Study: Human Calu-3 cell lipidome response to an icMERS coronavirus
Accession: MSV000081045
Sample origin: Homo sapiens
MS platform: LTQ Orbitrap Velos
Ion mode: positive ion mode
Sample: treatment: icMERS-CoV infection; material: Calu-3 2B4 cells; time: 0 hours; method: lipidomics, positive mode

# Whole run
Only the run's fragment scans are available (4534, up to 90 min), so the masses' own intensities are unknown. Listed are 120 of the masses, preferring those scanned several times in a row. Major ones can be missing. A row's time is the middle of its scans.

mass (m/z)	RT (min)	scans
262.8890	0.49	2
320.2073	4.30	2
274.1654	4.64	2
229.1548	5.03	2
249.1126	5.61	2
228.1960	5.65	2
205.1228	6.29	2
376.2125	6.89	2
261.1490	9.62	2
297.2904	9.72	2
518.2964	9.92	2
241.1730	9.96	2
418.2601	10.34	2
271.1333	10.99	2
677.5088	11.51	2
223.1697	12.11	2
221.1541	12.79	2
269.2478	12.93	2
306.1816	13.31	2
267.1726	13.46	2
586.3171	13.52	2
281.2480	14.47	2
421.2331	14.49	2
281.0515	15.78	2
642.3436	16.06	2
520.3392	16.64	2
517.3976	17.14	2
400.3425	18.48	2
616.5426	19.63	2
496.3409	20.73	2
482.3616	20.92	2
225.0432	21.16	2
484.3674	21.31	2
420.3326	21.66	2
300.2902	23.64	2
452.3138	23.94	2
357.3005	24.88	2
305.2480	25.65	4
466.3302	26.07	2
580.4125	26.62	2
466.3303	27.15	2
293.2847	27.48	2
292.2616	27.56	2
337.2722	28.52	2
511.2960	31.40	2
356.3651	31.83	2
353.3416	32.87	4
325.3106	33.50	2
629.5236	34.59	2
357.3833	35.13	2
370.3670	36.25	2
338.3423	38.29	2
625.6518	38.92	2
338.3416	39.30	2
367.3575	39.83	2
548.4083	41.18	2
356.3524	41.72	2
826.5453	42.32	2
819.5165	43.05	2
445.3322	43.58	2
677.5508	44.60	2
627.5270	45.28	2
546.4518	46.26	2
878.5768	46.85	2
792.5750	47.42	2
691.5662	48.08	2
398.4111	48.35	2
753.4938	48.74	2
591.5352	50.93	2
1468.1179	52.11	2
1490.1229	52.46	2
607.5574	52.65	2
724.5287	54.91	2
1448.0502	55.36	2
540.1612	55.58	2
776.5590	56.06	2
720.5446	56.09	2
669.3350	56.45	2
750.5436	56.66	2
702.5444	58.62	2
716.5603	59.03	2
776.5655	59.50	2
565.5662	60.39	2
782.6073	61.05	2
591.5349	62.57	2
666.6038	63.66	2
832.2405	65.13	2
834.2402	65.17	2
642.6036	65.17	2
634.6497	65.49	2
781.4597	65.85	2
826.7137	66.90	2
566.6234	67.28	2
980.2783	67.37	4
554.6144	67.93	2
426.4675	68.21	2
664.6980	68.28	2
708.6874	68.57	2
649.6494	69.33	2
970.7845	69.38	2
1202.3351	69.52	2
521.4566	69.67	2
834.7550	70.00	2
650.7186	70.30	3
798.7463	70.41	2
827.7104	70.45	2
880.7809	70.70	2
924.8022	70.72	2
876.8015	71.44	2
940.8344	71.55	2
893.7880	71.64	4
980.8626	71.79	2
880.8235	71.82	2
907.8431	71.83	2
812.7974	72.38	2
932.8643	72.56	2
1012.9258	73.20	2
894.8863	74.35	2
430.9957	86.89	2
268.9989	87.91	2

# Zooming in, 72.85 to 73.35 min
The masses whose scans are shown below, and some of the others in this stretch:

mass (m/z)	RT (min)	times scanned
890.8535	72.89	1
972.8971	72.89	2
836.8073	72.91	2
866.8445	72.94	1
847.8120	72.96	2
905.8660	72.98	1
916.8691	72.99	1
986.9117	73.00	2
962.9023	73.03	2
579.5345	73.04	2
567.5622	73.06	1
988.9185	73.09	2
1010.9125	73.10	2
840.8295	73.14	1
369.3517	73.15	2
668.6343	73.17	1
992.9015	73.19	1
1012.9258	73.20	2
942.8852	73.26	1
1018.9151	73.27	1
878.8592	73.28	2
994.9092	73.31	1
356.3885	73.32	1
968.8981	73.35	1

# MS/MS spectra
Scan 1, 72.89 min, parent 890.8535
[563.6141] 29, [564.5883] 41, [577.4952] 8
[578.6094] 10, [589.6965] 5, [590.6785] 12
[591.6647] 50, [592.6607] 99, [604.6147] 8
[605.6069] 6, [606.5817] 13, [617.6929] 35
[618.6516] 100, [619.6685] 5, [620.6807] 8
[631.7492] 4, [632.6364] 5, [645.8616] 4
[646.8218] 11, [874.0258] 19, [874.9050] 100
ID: Tentative composition C57H112NO5+. A better scan would help confirm this.

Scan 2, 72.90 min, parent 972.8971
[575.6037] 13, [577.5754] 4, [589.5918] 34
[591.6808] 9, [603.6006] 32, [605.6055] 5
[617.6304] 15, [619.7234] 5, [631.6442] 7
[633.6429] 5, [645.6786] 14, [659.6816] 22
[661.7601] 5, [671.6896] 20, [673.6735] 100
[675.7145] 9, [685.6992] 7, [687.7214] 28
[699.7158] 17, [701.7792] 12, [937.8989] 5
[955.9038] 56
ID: Tentative composition C62H118NO6+.

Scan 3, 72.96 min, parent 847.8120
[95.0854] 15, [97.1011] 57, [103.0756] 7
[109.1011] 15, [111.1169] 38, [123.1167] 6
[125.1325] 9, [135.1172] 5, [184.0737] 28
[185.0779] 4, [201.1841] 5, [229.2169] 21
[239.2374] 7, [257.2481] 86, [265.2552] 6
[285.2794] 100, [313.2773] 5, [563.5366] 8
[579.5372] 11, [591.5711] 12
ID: Tentative composition C55H107O5+.
Peak formulas, by exact mass:
- m/z 591.5711 C39H75O3+
- m/z 579.5372 C37H71O4+
- m/z 285.2794 C18H37O2+
- m/z 257.2481 C16H33O2+
- m/z 239.2374 C16H31O+
- m/z 229.2169 C14H29O2+
- m/z 135.1172 C10H15+
- m/z 125.1325 C9H17+
- m/z 123.1167 C9H15+
- m/z 111.1169 C8H15+
- m/z 109.1011 C8H13+
- m/z 103.0756 C5H11O2+
- m/z 97.1011 C7H13+
- m/z 95.0854 C7H11+

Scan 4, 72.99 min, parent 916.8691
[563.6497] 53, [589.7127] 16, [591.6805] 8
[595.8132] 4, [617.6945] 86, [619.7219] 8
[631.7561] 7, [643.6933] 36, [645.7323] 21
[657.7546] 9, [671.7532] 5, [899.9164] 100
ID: Tentative composition C59H114NO5+. A better scan would help confirm this.

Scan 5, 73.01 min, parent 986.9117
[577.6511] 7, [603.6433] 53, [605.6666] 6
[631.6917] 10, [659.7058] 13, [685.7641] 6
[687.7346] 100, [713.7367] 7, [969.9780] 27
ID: The ion is C63H120NO6+. A better scan would help confirm this.

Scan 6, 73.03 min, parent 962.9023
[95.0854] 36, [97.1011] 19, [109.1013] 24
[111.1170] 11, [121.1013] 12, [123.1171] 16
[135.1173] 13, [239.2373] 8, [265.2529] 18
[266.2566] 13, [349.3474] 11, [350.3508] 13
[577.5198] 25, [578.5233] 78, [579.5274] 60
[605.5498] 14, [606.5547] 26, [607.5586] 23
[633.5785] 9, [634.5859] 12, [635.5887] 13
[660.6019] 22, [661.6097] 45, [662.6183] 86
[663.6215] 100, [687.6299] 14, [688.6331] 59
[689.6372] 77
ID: Tentative composition C61H118NO6+. The selected precursor is its M+2 isotope peak.

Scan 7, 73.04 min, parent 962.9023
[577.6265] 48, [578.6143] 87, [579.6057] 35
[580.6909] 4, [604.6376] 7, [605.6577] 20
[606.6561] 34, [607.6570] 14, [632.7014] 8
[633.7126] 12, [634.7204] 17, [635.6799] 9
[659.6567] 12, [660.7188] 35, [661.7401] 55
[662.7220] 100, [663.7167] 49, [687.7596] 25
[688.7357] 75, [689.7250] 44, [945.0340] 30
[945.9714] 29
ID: Tentative composition C61H118NO6+. The selected precursor is its M+2 isotope peak.

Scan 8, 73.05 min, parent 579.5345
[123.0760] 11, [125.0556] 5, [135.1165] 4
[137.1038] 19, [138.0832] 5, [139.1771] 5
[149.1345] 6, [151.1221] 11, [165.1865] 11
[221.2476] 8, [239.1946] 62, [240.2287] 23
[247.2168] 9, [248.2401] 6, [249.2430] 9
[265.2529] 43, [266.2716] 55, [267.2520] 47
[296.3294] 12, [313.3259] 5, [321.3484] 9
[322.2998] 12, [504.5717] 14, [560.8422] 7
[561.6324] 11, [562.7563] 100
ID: The ion is C37H71O4+. A better scan would help confirm this.

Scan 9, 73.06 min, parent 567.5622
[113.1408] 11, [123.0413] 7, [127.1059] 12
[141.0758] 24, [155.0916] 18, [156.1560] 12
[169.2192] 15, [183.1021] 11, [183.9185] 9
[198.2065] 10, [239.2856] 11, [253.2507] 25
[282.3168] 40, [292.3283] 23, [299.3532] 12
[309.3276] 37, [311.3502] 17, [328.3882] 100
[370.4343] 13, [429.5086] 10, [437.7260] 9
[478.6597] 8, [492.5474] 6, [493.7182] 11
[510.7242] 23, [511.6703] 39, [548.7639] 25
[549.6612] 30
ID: Tentative composition C39H71N2+. A better scan would help confirm this.

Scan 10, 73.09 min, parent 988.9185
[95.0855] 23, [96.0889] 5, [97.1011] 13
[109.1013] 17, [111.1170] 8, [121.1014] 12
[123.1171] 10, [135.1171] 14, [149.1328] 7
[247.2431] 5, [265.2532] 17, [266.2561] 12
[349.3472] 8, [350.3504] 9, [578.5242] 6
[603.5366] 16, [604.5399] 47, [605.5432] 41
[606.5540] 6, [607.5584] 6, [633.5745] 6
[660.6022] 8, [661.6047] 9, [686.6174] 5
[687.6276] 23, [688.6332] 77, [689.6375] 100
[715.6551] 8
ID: Tentative composition C63H120NO6+. The selected precursor is its M+2 isotope peak.

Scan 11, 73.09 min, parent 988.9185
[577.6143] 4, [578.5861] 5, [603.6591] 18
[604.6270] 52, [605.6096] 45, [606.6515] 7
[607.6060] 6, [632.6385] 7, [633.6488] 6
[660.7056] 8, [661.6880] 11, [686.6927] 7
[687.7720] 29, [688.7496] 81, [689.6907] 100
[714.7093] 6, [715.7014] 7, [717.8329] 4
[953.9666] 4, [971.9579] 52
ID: The ion is C63H120NO6+. The selected precursor is its M+2 isotope peak.

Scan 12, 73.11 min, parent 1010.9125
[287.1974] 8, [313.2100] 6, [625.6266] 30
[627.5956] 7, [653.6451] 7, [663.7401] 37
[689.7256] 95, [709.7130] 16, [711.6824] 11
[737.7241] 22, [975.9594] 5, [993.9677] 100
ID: The ion is C65H120NO6+. A better scan would help confirm this.

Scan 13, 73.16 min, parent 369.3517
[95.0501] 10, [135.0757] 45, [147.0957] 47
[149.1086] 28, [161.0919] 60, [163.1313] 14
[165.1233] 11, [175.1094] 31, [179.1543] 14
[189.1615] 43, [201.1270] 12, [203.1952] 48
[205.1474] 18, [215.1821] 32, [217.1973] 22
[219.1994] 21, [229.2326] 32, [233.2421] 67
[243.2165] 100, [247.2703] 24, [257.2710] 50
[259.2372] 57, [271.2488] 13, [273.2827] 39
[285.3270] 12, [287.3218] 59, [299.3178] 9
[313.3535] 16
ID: Tentative composition C27H45+. A better scan would help confirm this. Some main peaks are unassigned, so the spectrum may be mixed.

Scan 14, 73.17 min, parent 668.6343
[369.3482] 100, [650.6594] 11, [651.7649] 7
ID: A weak lead: CE 18:1, C45H78O2, [M+NH4]+.

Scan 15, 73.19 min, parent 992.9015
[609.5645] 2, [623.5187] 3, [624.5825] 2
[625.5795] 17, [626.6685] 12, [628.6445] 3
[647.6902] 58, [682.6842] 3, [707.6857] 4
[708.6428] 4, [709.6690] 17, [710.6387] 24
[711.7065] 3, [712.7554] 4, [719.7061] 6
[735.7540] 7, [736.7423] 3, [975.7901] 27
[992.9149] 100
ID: Tentative composition C65H118NO5+. A better scan would help confirm this.

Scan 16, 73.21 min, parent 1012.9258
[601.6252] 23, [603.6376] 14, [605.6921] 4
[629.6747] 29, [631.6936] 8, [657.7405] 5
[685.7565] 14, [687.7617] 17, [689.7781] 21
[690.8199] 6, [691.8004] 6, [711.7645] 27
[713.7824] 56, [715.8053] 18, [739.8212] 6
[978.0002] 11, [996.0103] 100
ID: Tentative composition C65H122NO6+.

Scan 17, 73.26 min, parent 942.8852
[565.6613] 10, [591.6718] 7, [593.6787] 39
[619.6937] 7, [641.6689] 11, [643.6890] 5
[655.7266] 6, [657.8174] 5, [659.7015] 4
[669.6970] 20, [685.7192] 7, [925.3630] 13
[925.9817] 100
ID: Tentative composition C61H116NO5+. A better scan would help confirm this. Some main peaks are unassigned, so the spectrum may be mixed.

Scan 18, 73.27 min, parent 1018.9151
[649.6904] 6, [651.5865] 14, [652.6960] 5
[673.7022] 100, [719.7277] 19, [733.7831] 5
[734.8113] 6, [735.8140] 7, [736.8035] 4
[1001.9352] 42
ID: Tentative composition C67H120NO5+. A better scan would help confirm this.

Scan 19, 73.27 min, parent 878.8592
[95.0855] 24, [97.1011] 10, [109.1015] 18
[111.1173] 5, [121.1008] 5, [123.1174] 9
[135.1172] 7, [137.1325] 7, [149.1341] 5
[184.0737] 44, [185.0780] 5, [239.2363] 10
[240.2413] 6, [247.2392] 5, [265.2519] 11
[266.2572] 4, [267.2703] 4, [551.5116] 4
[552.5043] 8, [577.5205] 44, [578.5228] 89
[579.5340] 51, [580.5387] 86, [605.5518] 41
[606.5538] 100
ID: Low-mass fragments fit 137.1325 C10H17+, 135.1172 C10H15+, 123.1174 C9H15+, 109.1015 C8H13+, 97.1011 C7H13+, 95.0855 C7H11+.

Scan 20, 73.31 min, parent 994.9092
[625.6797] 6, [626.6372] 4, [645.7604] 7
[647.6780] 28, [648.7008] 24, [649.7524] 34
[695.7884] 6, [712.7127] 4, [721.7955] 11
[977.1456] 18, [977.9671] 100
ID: Tentative composition C65H118NO5+. The selected precursor is its M+2 isotope peak.

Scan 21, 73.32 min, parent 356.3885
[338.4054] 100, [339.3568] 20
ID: Tentative composition C23H50NO+. A better scan would help confirm this.

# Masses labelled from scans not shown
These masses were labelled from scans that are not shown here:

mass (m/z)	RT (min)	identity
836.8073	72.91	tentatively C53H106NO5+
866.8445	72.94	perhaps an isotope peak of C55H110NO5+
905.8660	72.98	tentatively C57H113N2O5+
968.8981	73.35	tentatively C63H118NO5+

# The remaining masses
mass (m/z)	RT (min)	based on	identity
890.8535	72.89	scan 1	tentatively C57H112NO5+
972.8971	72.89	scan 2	tentatively C62H118NO6+
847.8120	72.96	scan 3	tentatively C55H107O5+
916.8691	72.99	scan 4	tentatively C59H114NO5+
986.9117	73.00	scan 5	probably C63H120NO6+
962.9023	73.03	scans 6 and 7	perhaps an isotope peak of C61H118NO6+
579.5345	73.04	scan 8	probably C37H71O4+
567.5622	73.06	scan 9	tentatively C39H71N2+
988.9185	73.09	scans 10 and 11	perhaps an isotope peak of C63H120NO6+
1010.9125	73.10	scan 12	probably C65H120NO6+
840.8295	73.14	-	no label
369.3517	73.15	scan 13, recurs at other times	tentatively C27H45+ (the spectrum may be mixed) (perhaps background, or a peak's tail)
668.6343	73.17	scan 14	tentatively CE 18:1, C45H78O2 [M+NH4]+
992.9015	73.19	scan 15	tentatively C65H118NO5+
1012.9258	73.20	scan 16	tentatively C65H122NO6+
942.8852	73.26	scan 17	tentatively C61H116NO5+ (the spectrum may be mixed)
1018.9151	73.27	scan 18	tentatively C67H120NO5+
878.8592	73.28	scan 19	no label
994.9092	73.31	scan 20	perhaps an isotope peak of C65H118NO5+
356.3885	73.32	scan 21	tentatively C23H50NO+